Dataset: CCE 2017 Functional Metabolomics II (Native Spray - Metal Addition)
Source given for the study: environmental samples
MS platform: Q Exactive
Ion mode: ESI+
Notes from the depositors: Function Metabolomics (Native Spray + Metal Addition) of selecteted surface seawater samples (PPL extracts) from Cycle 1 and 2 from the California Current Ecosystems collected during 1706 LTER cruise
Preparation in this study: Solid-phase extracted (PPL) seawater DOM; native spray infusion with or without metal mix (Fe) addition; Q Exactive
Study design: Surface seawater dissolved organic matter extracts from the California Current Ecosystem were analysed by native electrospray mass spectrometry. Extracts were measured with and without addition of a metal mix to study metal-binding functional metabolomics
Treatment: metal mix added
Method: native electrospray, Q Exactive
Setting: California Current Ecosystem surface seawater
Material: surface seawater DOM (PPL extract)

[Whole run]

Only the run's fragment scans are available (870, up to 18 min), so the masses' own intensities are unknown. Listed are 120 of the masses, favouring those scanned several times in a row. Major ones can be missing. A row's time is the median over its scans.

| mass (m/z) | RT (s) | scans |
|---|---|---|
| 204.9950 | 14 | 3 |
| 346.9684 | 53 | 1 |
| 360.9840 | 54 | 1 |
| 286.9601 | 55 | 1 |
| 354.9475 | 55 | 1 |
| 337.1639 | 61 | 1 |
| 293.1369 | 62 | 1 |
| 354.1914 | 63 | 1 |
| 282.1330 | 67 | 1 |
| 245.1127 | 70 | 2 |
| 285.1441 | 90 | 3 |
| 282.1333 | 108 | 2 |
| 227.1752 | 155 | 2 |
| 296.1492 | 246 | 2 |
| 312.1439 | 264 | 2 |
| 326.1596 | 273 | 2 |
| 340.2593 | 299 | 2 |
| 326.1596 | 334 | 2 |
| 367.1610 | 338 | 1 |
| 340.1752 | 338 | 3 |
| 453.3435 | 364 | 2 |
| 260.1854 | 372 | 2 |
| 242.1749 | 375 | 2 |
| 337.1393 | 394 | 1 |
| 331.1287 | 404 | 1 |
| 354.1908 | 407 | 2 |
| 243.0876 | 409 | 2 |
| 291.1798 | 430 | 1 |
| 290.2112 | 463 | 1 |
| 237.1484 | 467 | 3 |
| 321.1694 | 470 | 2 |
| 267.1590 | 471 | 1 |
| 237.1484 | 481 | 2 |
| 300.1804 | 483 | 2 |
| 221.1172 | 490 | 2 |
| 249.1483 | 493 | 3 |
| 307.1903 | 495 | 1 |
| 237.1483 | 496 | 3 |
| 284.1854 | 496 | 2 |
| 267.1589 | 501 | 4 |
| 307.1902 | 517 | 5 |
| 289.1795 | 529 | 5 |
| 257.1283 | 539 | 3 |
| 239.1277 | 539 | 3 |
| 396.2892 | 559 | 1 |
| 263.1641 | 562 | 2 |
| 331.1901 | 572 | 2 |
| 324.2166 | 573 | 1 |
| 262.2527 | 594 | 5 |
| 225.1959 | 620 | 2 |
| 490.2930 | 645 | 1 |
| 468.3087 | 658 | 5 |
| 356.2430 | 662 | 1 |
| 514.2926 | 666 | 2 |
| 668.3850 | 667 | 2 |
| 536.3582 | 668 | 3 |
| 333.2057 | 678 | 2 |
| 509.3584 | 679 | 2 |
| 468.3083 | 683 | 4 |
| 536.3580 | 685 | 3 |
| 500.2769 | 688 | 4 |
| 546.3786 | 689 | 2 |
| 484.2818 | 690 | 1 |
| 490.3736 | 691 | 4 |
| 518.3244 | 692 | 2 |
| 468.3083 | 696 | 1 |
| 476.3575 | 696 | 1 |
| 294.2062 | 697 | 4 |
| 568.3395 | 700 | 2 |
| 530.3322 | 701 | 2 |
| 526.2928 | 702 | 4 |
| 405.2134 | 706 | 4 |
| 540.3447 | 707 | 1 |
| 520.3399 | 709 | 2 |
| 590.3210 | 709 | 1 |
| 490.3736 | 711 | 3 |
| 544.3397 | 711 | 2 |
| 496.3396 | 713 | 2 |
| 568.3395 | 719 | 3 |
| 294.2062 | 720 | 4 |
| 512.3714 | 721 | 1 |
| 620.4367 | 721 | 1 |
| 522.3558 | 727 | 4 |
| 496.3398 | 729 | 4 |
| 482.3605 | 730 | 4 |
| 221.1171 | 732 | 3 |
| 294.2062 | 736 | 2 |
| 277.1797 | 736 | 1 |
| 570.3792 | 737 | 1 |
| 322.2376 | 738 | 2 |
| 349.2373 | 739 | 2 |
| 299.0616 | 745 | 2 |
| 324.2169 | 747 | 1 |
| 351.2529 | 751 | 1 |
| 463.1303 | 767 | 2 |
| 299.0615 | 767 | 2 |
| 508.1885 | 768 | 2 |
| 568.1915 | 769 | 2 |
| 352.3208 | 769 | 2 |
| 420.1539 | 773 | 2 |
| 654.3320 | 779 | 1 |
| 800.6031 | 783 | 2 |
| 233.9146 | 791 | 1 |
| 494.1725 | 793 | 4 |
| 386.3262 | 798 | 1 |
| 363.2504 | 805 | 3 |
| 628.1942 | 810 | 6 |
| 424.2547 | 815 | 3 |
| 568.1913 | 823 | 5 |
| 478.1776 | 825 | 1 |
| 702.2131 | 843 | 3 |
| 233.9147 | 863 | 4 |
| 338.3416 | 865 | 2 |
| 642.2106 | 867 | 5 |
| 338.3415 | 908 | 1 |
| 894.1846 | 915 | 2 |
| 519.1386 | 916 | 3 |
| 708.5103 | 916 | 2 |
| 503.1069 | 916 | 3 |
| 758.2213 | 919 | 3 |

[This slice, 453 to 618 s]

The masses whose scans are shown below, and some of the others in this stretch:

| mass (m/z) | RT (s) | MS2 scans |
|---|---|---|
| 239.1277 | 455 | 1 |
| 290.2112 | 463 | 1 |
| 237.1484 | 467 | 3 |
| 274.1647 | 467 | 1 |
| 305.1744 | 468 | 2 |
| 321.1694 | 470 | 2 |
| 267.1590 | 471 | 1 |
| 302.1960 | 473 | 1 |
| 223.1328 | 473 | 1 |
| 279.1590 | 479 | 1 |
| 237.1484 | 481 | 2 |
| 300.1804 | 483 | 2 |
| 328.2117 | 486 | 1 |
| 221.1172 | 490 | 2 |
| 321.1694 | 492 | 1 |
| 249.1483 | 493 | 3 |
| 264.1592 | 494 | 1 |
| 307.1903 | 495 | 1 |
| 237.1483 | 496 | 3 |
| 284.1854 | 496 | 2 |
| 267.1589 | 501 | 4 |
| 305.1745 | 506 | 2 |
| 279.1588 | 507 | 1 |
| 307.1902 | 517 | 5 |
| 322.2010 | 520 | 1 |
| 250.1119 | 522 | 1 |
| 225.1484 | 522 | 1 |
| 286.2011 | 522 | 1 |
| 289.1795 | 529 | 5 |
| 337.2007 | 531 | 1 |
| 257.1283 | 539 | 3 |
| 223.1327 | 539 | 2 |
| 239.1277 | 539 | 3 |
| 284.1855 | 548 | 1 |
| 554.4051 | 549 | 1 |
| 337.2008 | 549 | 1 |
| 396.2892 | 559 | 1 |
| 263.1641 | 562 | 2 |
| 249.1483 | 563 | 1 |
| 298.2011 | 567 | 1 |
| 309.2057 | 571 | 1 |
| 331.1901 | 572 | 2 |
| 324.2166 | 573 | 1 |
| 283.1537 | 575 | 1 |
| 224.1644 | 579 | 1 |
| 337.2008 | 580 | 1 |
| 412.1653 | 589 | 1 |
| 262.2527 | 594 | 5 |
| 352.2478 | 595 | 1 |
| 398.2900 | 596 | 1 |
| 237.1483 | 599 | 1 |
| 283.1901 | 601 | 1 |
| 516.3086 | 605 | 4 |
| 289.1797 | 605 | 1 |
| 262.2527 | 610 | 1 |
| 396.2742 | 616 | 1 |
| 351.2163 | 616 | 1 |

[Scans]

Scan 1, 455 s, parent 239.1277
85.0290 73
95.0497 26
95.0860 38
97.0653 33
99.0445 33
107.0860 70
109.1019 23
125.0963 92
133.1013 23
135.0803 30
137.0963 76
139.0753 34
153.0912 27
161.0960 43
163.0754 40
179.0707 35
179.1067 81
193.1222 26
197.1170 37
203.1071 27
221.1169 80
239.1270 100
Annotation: Losses from the precursor: H2O to 221.1169, C2H2O to 197.1170, C2H4O2 to 179.1067, C5H8O4 to 107.0860. Small ions: 137.0963 C9H13O+, 133.1013 C10H13+, 125.0963 C8H13O+, 109.1019 C8H13+, 107.0860 C8H11+, 99.0445 C5H7O2+, 97.0653 C6H9O+, 95.0860 C7H11+, 95.0497 C6H7O+, 85.0290 C4H5O2+.

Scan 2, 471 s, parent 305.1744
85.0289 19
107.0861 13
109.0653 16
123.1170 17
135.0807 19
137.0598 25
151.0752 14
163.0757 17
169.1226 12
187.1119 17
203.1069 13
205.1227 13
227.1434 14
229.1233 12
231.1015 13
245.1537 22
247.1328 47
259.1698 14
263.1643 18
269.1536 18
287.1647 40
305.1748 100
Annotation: Ion formula C18H25O4+; adduct and structure open. A better scan would help confirm this.
Peak assignments: m/z 85.0289 C4H5O2+; m/z 107.0861 C8H11+ (C10H14O4 lost); m/z 109.0653 C7H9O+ (C11H16O3 lost); m/z 123.1170 C9H15+ (C9H10O4 lost); m/z 135.0807 C9H11O+ (C9H14O3 lost); m/z 137.0598 C8H9O2+ (C10H16O2 lost); m/z 151.0752 C9H11O2+ (C9H14O2 lost); m/z 163.0757 C10H11O2+ (C8H14O2 lost); m/z 169.1226 C10H17O2+ (C8H8O2 lost); m/z 187.1119 C13H15O+ (C5H10O3 lost); m/z 203.1069 C13H15O2+ (C5H10O2 lost); m/z 205.1227 C13H17O2+ (C5H8O2 lost); m/z 227.1434 C16H19O+ (C2H6O3 lost); m/z 229.1233 C15H17O2+ (C3H8O2 lost); m/z 231.1015 C14H15O3+ (C4H10O lost); m/z 245.1537 C16H21O2+ (C2H4O2 lost); m/z 247.1328 C15H19O3+ (C3H6O lost); m/z 259.1698 C17H23O2+ (CH2O2 lost); m/z 263.1643 C16H23O3+ (C2H2O lost); m/z 269.1536 C18H21O2+ (2 H2O lost); m/z 287.1647 C18H23O3+ (H2O lost); m/z 305.1748 precursor

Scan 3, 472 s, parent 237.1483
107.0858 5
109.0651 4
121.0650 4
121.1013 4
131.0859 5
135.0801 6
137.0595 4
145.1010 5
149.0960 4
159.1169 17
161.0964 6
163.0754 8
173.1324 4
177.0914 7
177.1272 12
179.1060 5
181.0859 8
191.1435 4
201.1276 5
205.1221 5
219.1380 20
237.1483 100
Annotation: Ion C14H21O3+, likely [M+H]+ of C14H20O3; structure open.
Peak assignments: m/z 107.0858 C8H11+ (C6H10O3 lost); m/z 109.0651 C7H9O+ (C7H12O2 lost); m/z 121.0650 C8H9O+ (C6H12O2 lost); m/z 131.0859 C10H11+ (C4H10O3 lost); m/z 135.0801 C9H11O+ (C5H10O2 lost); m/z 137.0595 C8H9O2+ (C6H12O lost); m/z 145.1010 C11H13+ (C3H8O3 lost); m/z 149.0960 C10H13O+ (C4H8O2 lost); m/z 159.1169 C12H15+ (C2H6O3 lost); m/z 161.0964 C11H13O+ (C3H8O2 lost); m/z 163.0754 C10H11O2+ (C4H10O lost); m/z 173.1324 C13H17+ (CH2O2 + H2O lost); m/z 177.0914 C11H13O2+ (C3H8O lost); m/z 177.1272 C12H17O+ (C2H4O2 lost); m/z 181.0859 C10H13O3+ (C4H8 lost); m/z 191.1435 C13H19O+ (CH2O2 lost); m/z 201.1276 C14H17O+ (2 H2O lost); m/z 205.1221 C13H17O2+ (CH4O lost); m/z 219.1380 C14H19O2+ (H2O lost); m/z 237.1483 precursor

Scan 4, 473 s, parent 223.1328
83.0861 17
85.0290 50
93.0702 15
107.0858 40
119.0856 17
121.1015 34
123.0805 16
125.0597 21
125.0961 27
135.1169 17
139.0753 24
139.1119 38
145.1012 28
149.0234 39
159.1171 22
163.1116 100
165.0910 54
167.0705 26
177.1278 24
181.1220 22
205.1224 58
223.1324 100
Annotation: Ion C13H19O3+, likely [M+H]+ of C13H18O3; structure open.
Peak assignments: m/z 83.0861 C6H11+ (C7H8O3 lost); m/z 85.0290 C4H5O2+ (C9H14O lost); m/z 93.0702 C7H9+ (C6H10O3 lost); m/z 107.0858 C8H11+ (C5H8O3 lost); m/z 119.0856 C9H11+ (C4H8O3 lost); m/z 123.0805 C8H11O+ (C5H8O2 lost); m/z 125.0597 C7H9O2+ (C6H10O lost); m/z 125.0961 C8H13O+ (C5H6O2 lost); m/z 135.1169 C10H15+ (C3H4O3 lost); m/z 139.0753 C8H11O2+ (C5H8O lost); m/z 139.1119 C9H15O+ (C4H4O2 lost); m/z 145.1012 C11H13+ (C2H6O3 lost); m/z 159.1171 C12H15+ (CH2O2 + H2O lost); m/z 163.1116 C11H15O+ (C2H4O2 lost); m/z 165.0910 C10H13O2+ (C3H6O lost); m/z 167.0705 C9H11O3+ (C4H8 lost); m/z 177.1278 C12H17O+ (CH2O2 lost); m/z 181.1220 C11H17O2+ (C2H2O lost); m/z 205.1224 C13H17O2+ (H2O lost); m/z 223.1324 precursor

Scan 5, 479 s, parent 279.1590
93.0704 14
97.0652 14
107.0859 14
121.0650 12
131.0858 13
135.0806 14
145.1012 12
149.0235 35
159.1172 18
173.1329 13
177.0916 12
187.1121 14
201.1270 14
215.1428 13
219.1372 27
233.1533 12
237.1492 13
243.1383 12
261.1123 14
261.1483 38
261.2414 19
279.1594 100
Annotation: Ion formula C16H23O4+; adduct and structure open.
Peak assignments: m/z 93.0704 C7H9+ (C9H14O4 lost); m/z 97.0652 C6H9O+ (C10H14O3 lost); m/z 107.0859 C8H11+ (C8H12O4 lost); m/z 121.0650 C8H9O+ (C8H14O3 lost); m/z 131.0858 C10H11+ (C6H12O4 lost); m/z 135.0806 C9H11O+ (C7H12O3 lost); m/z 145.1012 C11H13+ (C5H10O4 lost); m/z 149.0235 C8H5O3+ (C8H18O lost); m/z 159.1172 C12H15+ (C4H8O4 lost); m/z 173.1329 C13H17+ (C3H6O4 lost); m/z 177.0916 C11H13O2+ (C5H10O2 lost); m/z 187.1121 C13H15O+ (C3H8O3 lost); m/z 215.1428 C15H19O+ (CH2O2 + H2O lost); m/z 237.1492 C14H21O3+ (C2H2O lost); m/z 243.1383 C16H19O2+ (2 H2O lost); m/z 279.1594 precursor

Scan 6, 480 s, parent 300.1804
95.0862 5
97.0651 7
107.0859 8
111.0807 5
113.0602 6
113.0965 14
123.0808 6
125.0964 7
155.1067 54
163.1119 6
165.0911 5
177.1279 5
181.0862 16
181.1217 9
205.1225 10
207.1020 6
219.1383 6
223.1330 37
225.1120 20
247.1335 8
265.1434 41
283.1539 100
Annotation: Ion C15H26NO5+, likely [M+NH4]+ of C15H22O5; structure open.
Peak assignments: m/z 95.0862 C7H11+; m/z 97.0651 C6H9O+; m/z 107.0859 C8H11+ (C7H15NO5 lost); m/z 111.0807 C7H11O+ (C8H15NO4 lost); m/z 113.0602 C6H9O2+ (C9H17NO3 lost); m/z 113.0965 C7H13O+ (C8H13NO4 lost); m/z 123.0808 C8H11O+ (C7H15NO4 lost); m/z 125.0964 C8H13O+ (C7H13NO4 lost); m/z 155.1067 C9H15O2+ (C6H11NO3 lost); m/z 163.1119 C11H15O+ (C4H11NO4 lost); m/z 165.0911 C10H13O2+ (C5H13NO3 lost); m/z 177.1279 C12H17O+ (C3H9NO4 lost); m/z 181.0862 C10H13O3+ (C5H13NO2 lost); m/z 205.1225 C13H17O2+; m/z 207.1020 C12H15O3+; m/z 219.1383 C14H19O2+; m/z 223.1330 C13H19O3+ (C2H7NO2 lost); m/z 225.1120 C12H17O4+ (C3H9NO lost); m/z 247.1335 C15H19O3+ (2 H2O + NH3 lost); m/z 265.1434 C15H21O4+ (H2O + NH3 lost)

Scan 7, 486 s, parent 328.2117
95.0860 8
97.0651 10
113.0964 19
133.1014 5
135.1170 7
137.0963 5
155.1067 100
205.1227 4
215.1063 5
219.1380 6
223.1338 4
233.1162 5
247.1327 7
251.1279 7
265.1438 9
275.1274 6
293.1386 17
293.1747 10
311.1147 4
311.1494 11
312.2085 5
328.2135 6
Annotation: Tentative composition C17H30NO5+.
Peak assignments: m/z 95.0860 C7H11+; m/z 97.0651 C6H9O+; m/z 113.0964 C7H13O+; m/z 133.1014 C10H13+ (C7H17NO5 lost); m/z 135.1170 C10H15+ (C7H15NO5 lost); m/z 137.0963 C9H13O+ (C8H17NO4 lost); m/z 155.1067 C9H15O2+ (C8H15NO3 lost); m/z 219.1380 C14H19O2+; m/z 223.1338 C13H19O3+ (C4H11NO2 lost); m/z 251.1279 C14H19O4+; m/z 265.1438 C15H21O4+; m/z 293.1747 C17H25O4+ (H2O + NH3 lost); m/z 328.2135 precursor

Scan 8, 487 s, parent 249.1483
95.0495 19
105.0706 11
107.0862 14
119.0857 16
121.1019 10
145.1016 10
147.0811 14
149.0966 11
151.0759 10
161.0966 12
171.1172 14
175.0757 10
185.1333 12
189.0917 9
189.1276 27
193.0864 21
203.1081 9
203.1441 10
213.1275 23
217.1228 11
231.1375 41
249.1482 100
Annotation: Ion C15H21O3+, likely [M+H]+ of C15H20O3; structure open.
Peak assignments: m/z 95.0495 C6H7O+ (C9H14O2 lost); m/z 105.0706 C8H9+ (C7H12O3 lost); m/z 107.0862 C8H11+ (C7H10O3 lost); m/z 119.0857 C9H11+ (C6H10O3 lost); m/z 145.1016 C11H13+ (C4H8O3 lost); m/z 147.0811 C10H11O+ (C5H10O2 lost); m/z 149.0966 C10H13O+ (C5H8O2 lost); m/z 151.0759 C9H11O2+ (C6H10O lost); m/z 161.0966 C11H13O+ (C4H8O2 lost); m/z 171.1172 C13H15+ (C2H6O3 lost); m/z 175.0757 C11H11O2+ (C4H10O lost); m/z 185.1333 C14H17+ (CH2O2 + H2O lost); m/z 189.0917 C12H13O2+ (C3H8O lost); m/z 189.1276 C13H17O+ (C2H4O2 lost); m/z 193.0864 C11H13O3+ (C4H8 lost); m/z 203.1081 C13H15O2+ (C2H6O lost); m/z 203.1441 C14H19O+ (CH2O2 lost); m/z 213.1275 C15H17O+ (2 H2O lost); m/z 217.1228 C14H17O2+ (CH4O lost); m/z 249.1482 precursor

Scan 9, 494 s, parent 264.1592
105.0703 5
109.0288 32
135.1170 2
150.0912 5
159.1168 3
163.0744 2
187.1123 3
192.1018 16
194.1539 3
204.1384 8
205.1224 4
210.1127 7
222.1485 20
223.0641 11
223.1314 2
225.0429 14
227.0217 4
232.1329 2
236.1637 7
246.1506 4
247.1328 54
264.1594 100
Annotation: Ion C15H22NO3+, likely [M+H]+ of C15H21NO3; structure open.
Peak assignments: m/z 105.0703 C8H9+ (C7H13NO3 lost); m/z 109.0288 C6H5O2+ (C9H17NO lost); m/z 150.0912 C9H12NO+ (C6H10O2 lost); m/z 159.1168 C12H15+ (C3H7NO3 lost); m/z 187.1123 C13H15O+ (C2H7NO2 lost); m/z 192.1018 C11H14NO2+ (C4H8O lost); m/z 194.1539 C12H20NO+ (C3H2O2 lost); m/z 204.1384 C13H18NO+ (C2H4O2 lost); m/z 205.1224 C13H17O2+ (C2H5NO lost); m/z 210.1127 C11H16NO3+ (C4H6 lost); m/z 246.1506 C15H20NO2+ (H2O lost); m/z 247.1328 C15H19O3+ (NH3 lost); m/z 264.1594 precursor

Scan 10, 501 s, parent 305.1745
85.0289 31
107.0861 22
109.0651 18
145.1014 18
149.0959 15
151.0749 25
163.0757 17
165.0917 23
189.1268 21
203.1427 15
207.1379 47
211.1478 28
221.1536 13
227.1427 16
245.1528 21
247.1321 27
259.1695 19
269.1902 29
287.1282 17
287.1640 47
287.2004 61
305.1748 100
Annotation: Tentative composition C18H25O4+.
Peak assignments: m/z 85.0289 C4H5O2+; m/z 107.0861 C8H11+ (C10H14O4 lost); m/z 109.0651 C7H9O+ (C11H16O3 lost); m/z 145.1014 C11H13+ (C7H12O4 lost); m/z 149.0959 C10H13O+ (C8H12O3 lost); m/z 151.0749 C9H11O2+ (C9H14O2 lost); m/z 163.0757 C10H11O2+ (C8H14O2 lost); m/z 165.0917 C10H13O2+ (C8H12O2 lost); m/z 203.1427 C14H19O+ (C4H6O3 lost); m/z 207.1379 C13H19O2+ (C5H6O2 lost); m/z 211.1478 C16H19+ (C2H6O4 lost); m/z 221.1536 C14H21O2+ (C4H4O2 lost); m/z 259.1695 C17H23O2+ (CH2O2 lost); m/z 305.1748 precursor

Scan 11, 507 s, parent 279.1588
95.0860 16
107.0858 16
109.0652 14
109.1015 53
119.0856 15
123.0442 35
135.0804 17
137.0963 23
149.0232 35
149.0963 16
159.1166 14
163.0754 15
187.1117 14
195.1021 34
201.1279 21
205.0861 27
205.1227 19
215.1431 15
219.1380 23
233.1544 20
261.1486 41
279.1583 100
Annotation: Losses from the precursor: H2O to 261.1486, CH2O2 to 233.1544, C2H4O2 to 219.1380, CH2O2 + H2O to 215.1431. Small ions: 149.0963 C10H13O+, 137.0963 C9H13O+, 123.0442 C7H7O2+, 119.0856 C9H11+, 109.1015 C8H13+, 109.0652 C7H9O+, 107.0858 C8H11+, 95.0860 C7H11+.

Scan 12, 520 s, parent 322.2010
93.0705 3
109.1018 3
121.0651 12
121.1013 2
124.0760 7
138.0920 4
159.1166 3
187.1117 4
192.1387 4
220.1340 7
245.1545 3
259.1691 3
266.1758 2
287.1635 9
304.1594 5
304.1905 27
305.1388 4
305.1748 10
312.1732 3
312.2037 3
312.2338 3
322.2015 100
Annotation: Ion formula C18H28NO4+; adduct and structure open.
Peak assignments: m/z 93.0705 C7H9+; m/z 109.1018 C8H13+; m/z 121.0651 C8H9O+; m/z 124.0760 C7H10NO+ (C11H18O3 lost); m/z 138.0920 C8H12NO+ (C10H16O3 lost); m/z 159.1166 C12H15+ (C6H13NO4 lost); m/z 187.1117 C13H15O+ (C5H13NO3 lost); m/z 192.1387 C12H18NO+ (C6H10O3 lost); m/z 220.1340 C13H18NO2+ (C5H10O2 lost); m/z 245.1545 C16H21O2+ (C2H7NO2 lost); m/z 259.1691 C17H23O2+ (CH5NO2 lost); m/z 266.1758 C15H24NO3+ (C3H4O lost); m/z 305.1748 C18H25O4+ (NH3 lost); m/z 322.2015 precursor

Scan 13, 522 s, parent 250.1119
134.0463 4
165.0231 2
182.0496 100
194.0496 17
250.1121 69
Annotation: [M+H]+ of C11H15N5S; best candidate, uncertain: N-(3-methylbut-2-enyl)-2-methylsulfanyl-7H-purin-6-amine, CSc1nc(NCC=C(C)C)c2[nH]cnc2n1.
Peak assignments: m/z 134.0463 C5H4N5+ (C6H12S lost); m/z 182.0496 C6H8N5S+ (C5H8 lost); m/z 194.0496 C7H8N5S+ (C4H8 lost); m/z 250.1121 precursor
Candidates for C11H15N5S [M+H]+, with the chance of each: N-(3-methylbut-2-enyl)-2-methylsulfanyl-7H-purin-6-amine, CSc1nc(NCC=C(C)C)c2[nH]cnc2n1, p=0.61; something else, p=0.39

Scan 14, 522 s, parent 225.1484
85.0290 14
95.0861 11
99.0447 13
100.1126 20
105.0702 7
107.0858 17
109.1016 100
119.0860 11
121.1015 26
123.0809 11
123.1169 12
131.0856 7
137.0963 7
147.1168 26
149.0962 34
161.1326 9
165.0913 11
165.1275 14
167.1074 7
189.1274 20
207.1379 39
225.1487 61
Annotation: Ion C13H21O3+, likely [M+H]+ of C13H20O3; structure open.
Peak assignments: m/z 85.0290 C4H5O2+ (C9H16O lost); m/z 95.0861 C7H11+ (C6H10O3 lost); m/z 99.0447 C5H7O2+ (C8H14O lost); m/z 105.0702 C8H9+ (C5H12O3 lost); m/z 107.0858 C8H11+ (C5H10O3 lost); m/z 109.1016 C8H13+ (C5H8O3 lost); m/z 119.0860 C9H11+ (C4H10O3 lost); m/z 123.0809 C8H11O+ (C5H10O2 lost); m/z 123.1169 C9H15+ (C4H6O3 lost); m/z 131.0856 C10H11+; m/z 137.0963 C9H13O+ (C4H8O2 lost); m/z 147.1168 C11H15+ (C2H6O3 lost); m/z 149.0962 C10H13O+ (C3H8O2 lost); m/z 161.1326 C12H17+ (CH2O2 + H2O lost); m/z 165.0913 C10H13O2+ (C3H8O lost); m/z 165.1275 C11H17O+ (C2H4O2 lost); m/z 167.1074 C10H15O2+ (C3H6O lost); m/z 189.1274 C13H17O+ (2 H2O lost); m/z 207.1379 C13H19O2+ (H2O lost); m/z 225.1487 precursor

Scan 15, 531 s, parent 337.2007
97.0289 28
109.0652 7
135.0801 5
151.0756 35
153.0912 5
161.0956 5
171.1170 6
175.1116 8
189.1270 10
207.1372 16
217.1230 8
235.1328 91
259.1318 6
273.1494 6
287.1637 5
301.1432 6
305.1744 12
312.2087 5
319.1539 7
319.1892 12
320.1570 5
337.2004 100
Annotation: Ion C19H29O5+, likely [M+H]+ of C19H28O5; structure open.
Peak assignments: m/z 97.0289 C5H5O2+; m/z 109.0652 C7H9O+; m/z 135.0801 C9H11O+; m/z 151.0756 C9H11O2+ (C10H18O3 lost); m/z 153.0912 C9H13O2+ (C10H16O3 lost); m/z 171.1170 C13H15+ (C6H14O5 lost); m/z 175.1116 C12H15O+ (C7H14O4 lost); m/z 189.1270 C13H17O+ (C6H12O4 lost); m/z 217.1230 C14H17O2+ (C5H12O3 lost); m/z 235.1328 C14H19O3+ (C5H10O2 lost); m/z 273.1494 C17H21O3+; m/z 337.2004 precursor

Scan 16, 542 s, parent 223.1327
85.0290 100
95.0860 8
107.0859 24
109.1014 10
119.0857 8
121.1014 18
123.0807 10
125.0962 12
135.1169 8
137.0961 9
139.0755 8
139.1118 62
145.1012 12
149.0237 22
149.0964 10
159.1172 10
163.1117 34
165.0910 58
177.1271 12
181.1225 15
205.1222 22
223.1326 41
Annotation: Ion C13H19O3+, likely [M+H]+ of C13H18O3; structure open.
Peak assignments: m/z 85.0290 C4H5O2+ (C9H14O lost); m/z 95.0860 C7H11+ (C6H8O3 lost); m/z 107.0859 C8H11+ (C5H8O3 lost); m/z 109.1014 C8H13+ (C5H6O3 lost); m/z 119.0857 C9H11+ (C4H8O3 lost); m/z 123.0807 C8H11O+ (C5H8O2 lost); m/z 125.0962 C8H13O+ (C5H6O2 lost); m/z 135.1169 C10H15+ (C3H4O3 lost); m/z 137.0961 C9H13O+ (C4H6O2 lost); m/z 139.0755 C8H11O2+ (C5H8O lost); m/z 139.1118 C9H15O+ (C4H4O2 lost); m/z 145.1012 C11H13+ (C2H6O3 lost); m/z 149.0964 C10H13O+ (C3H6O2 lost); m/z 159.1172 C12H15+ (CH2O2 + H2O lost); m/z 163.1117 C11H15O+ (C2H4O2 lost); m/z 165.0910 C10H13O2+ (C3H6O lost); m/z 177.1271 C12H17O+ (CH2O2 lost); m/z 181.1225 C11H17O2+ (C2H2O lost); m/z 205.1222 C13H17O2+ (H2O lost); m/z 223.1326 precursor

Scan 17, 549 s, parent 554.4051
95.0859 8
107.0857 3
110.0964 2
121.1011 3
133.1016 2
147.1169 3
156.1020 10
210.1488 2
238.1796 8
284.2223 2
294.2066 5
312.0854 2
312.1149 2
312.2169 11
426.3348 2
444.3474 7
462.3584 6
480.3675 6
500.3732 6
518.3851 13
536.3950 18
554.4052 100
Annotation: Ion C31H56NO7+, likely [M+H]+ of C31H55NO7; structure open.
Peak assignments: m/z 95.0859 C7H11+; m/z 107.0857 C8H11+; m/z 110.0964 C7H12N+; m/z 133.1016 C10H13+; m/z 147.1169 C11H15+; m/z 156.1020 C8H14NO2+; m/z 210.1488 C12H20NO2+; m/z 284.2223 C16H30NO3+; m/z 294.2066 C17H28NO3+; m/z 444.3474 C28H46NO3+; m/z 462.3584 C28H48NO4+ (C3H8O3 lost); m/z 518.3851 C31H52NO5+ (2 H2O lost); m/z 536.3950 C31H54NO6+ (H2O lost); m/z 554.4052 precursor

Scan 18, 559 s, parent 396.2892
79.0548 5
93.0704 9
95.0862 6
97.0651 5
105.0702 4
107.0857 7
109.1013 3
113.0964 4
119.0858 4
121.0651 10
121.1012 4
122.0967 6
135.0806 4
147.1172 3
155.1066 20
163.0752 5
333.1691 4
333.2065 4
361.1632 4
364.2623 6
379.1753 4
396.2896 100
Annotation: Small ions: 147.1172 C11H15+, 135.0806 C9H11O+, 122.0967 C8H12N+, 121.0651 C8H9O+, 119.0858 C9H11+, 113.0964 C7H13O+, 109.1013 C8H13+, 107.0857 C8H11+, 105.0702 C8H9+, 97.0651 C6H9O+, 95.0862 C7H11+, 93.0704 C7H9+, 79.0548 C6H7+.

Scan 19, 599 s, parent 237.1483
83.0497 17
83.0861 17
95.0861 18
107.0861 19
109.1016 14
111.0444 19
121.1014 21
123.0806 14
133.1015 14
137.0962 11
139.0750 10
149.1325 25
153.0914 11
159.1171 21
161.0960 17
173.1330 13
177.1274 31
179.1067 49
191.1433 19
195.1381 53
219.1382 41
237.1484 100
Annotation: Ion C14H21O3+, likely [M+H]+ of C14H20O3; structure open.
Peak assignments: m/z 83.0497 C5H7O+ (C9H14O2 lost); m/z 83.0861 C6H11+ (C8H10O3 lost); m/z 95.0861 C7H11+ (C7H10O3 lost); m/z 107.0861 C8H11+ (C6H10O3 lost); m/z 109.1016 C8H13+ (C6H8O3 lost); m/z 111.0444 C6H7O2+ (C8H14O lost); m/z 123.0806 C8H11O+ (C6H10O2 lost); m/z 133.1015 C10H13+ (C4H8O3 lost); m/z 137.0962 C9H13O+ (C5H8O2 lost); m/z 139.0750 C8H11O2+ (C6H10O lost); m/z 149.1325 C11H17+ (C3H4O3 lost); m/z 153.0914 C9H13O2+ (C5H8O lost); m/z 159.1171 C12H15+ (C2H6O3 lost); m/z 161.0960 C11H13O+ (C3H8O2 lost); m/z 173.1330 C13H17+ (CH2O2 + H2O lost); m/z 177.1274 C12H17O+ (C2H4O2 lost); m/z 179.1067 C11H15O2+ (C3H6O lost); m/z 191.1433 C13H19O+ (CH2O2 lost); m/z 195.1381 C12H19O2+ (C2H2O lost); m/z 219.1382 C14H19O2+ (H2O lost); m/z 237.1484 precursor

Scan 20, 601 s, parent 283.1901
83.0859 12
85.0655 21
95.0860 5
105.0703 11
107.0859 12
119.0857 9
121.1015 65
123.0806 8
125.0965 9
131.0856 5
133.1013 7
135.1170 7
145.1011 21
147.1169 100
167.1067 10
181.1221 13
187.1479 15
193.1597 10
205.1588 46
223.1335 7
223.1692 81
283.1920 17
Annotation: Ion C16H27O4+, likely [M+H]+ of C16H26O4; structure open.
Peak assignments: m/z 83.0859 C6H11+; m/z 85.0655 C5H9O+ (C11H18O3 lost); m/z 95.0860 C7H11+ (C9H16O4 lost); m/z 105.0703 C8H9+ (C8H18O4 lost); m/z 107.0859 C8H11+ (C8H16O4 lost); m/z 119.0857 C9H11+ (C7H16O4 lost); m/z 123.0806 C8H11O+ (C8H16O3 lost); m/z 125.0965 C8H13O+ (C8H14O3 lost); m/z 131.0856 C10H11+; m/z 133.1013 C10H13+ (C6H14O4 lost); m/z 135.1170 C10H15+ (C6H12O4 lost); m/z 145.1011 C11H13+; m/z 147.1169 C11H15+ (C5H12O4 lost); m/z 167.1067 C10H15O2+ (C6H12O2 lost); m/z 181.1221 C11H17O2+ (C5H10O2 lost); m/z 187.1479 C14H19+; m/z 193.1597 C13H21O+ (C3H6O3 lost); m/z 205.1588 C14H21O+ (C2H6O3 lost); m/z 223.1335 C13H19O3+ (C3H8O lost); m/z 223.1692 C14H23O2+ (C2H4O2 lost); m/z 283.1920 precursor

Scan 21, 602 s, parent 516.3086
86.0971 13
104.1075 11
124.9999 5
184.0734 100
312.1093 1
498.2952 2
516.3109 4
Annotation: [M+H]+ of LPC 18:4, C26H46NO7P (rule-based lipid annotation). Double-bond position and branching are not determined.
Peak assignments: m/z 86.0971 C5H12N+; m/z 104.1075 C5H14NO+; m/z 124.9999 C2H6O4P+; m/z 184.0734 C5H15NO4P+; m/z 516.3109 precursor

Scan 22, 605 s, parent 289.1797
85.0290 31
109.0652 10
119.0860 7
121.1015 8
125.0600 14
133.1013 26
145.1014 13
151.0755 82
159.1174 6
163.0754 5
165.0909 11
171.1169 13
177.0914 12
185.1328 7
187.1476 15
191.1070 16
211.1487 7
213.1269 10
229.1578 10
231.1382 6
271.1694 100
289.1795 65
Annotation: Ion formula C18H25O3+; adduct and structure open.
Peak assignments: m/z 85.0290 C4H5O2+; m/z 109.0652 C7H9O+ (C11H16O2 lost); m/z 119.0860 C9H11+ (C9H14O3 lost); m/z 125.0600 C7H9O2+ (C11H16O lost); m/z 133.1013 C10H13+ (C8H12O3 lost); m/z 145.1014 C11H13+ (C7H12O3 lost); m/z 151.0755 C9H11O2+ (C9H14O lost); m/z 159.1174 C12H15+ (C6H10O3 lost); m/z 163.0754 C10H11O2+ (C8H14O lost); m/z 165.0909 C10H13O2+ (C8H12O lost); m/z 171.1169 C13H15+ (C5H10O3 lost); m/z 177.0914 C11H13O2+ (C7H12O lost); m/z 185.1328 C14H17+ (C4H8O3 lost); m/z 191.1070 C12H15O2+ (C6H10O lost); m/z 211.1487 C16H19+ (C2H6O3 lost); m/z 231.1382 C15H19O2+ (C3H6O lost); m/z 271.1694 C18H23O2+ (H2O lost); m/z 289.1795 precursor

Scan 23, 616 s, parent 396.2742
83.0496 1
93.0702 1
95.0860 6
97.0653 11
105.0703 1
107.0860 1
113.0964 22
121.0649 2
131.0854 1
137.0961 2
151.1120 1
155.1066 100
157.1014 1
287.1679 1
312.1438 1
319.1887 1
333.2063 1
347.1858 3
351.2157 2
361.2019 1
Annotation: Ion formula C22H38NO5+; adduct and structure open.
Peak assignments: m/z 95.0860 C7H11+; m/z 97.0653 C6H9O+; m/z 113.0964 C7H13O+; m/z 155.1066 C9H15O2+

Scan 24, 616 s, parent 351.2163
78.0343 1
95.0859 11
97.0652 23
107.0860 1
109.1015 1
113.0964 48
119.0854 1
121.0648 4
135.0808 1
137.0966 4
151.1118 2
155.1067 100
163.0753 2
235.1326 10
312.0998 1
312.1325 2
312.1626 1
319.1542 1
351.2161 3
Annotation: Ion formula C20H31O5+; adduct and structure open.
Peak assignments: m/z 95.0859 C7H11+; m/z 97.0652 C6H9O+; m/z 113.0964 C7H13O+; m/z 121.0648 C8H9O+; m/z 155.1067 C9H15O2+ (C11H16O3 lost); m/z 351.2161 precursor

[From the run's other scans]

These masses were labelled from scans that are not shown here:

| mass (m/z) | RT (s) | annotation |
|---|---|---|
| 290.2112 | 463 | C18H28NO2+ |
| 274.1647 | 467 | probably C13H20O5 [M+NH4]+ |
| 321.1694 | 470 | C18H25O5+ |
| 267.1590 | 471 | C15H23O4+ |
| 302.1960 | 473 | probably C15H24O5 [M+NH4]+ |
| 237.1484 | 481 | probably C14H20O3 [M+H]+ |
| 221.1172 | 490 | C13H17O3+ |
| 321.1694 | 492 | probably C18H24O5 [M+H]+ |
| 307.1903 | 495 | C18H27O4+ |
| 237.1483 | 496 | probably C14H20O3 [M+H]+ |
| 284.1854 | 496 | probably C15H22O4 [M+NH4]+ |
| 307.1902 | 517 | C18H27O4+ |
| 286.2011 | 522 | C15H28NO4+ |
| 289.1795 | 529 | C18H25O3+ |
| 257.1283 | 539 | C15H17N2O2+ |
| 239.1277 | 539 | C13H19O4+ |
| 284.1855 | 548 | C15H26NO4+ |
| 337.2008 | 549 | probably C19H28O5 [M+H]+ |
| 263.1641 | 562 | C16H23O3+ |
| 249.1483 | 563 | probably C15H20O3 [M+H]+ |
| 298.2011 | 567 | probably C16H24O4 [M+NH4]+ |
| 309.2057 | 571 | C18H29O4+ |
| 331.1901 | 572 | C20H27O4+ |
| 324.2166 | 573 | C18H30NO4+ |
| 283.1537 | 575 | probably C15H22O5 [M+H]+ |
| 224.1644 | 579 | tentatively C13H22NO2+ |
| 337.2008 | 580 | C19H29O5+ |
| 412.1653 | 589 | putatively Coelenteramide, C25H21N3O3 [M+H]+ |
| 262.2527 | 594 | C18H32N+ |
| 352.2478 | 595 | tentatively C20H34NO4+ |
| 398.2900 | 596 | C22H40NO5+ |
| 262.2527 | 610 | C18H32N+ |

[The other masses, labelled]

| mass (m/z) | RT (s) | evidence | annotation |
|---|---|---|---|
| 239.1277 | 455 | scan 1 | unlabelled |
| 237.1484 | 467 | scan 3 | probably C14H20O3 [M+H]+ |
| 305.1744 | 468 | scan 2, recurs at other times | probably C18H25O4+ (perhaps background, or a peak's tail) |
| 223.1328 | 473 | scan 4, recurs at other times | probably C13H18O3 [M+H]+ (perhaps background, or a peak's tail) |
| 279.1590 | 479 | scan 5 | C16H23O4+ |
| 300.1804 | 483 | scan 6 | probably C15H22O5 [M+NH4]+ |
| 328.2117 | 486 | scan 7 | tentatively C17H30NO5+ |
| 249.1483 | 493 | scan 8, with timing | probably [M+H-H2O]+ of the molecule that gives 284.1854 (C15H22O4) |
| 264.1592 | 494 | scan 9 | probably C15H21NO3 [M+H]+ |
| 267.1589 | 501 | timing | probably [M+H]+ of the molecule that gives 284.1854 (C15H22O4) |
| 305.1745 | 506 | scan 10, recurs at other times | tentatively C18H25O4+ (perhaps background, or a peak's tail) |
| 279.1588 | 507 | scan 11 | unlabelled |
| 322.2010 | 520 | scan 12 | C18H28NO4+ |
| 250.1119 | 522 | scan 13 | tentatively N-(3-methylbut-2-enyl)-2-methylsulfanyl-7H-purin-6-amine, C11H15N5S [M+H]+ |
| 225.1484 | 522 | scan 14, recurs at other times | probably C13H20O3 [M+H]+ (perhaps background, or a peak's tail) |
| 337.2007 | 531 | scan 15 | probably C19H28O5 [M+H]+ |
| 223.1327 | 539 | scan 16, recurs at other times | probably C13H18O3 [M+H]+ (perhaps background, or a peak's tail) |
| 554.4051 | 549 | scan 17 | probably C31H55NO7 [M+H]+ |
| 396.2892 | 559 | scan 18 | unlabelled |
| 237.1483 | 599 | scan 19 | probably C14H20O3 [M+H]+ |
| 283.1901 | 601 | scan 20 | probably C16H26O4 [M+H]+ |
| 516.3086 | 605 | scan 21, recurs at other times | LPC 18:4, C26H46NO7P [M+H]+ (perhaps background, or a peak's tail) |
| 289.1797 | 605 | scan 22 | C18H25O3+ |
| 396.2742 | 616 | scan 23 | C22H38NO5+ |
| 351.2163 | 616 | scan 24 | C20H31O5+ |

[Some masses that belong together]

- At 496 s, 3 masses probably come from one molecule, C15H22O4: 284.1854 [M+NH4]+, 267.1589 [M+H]+ and 249.1483 [M+H-H2O]+.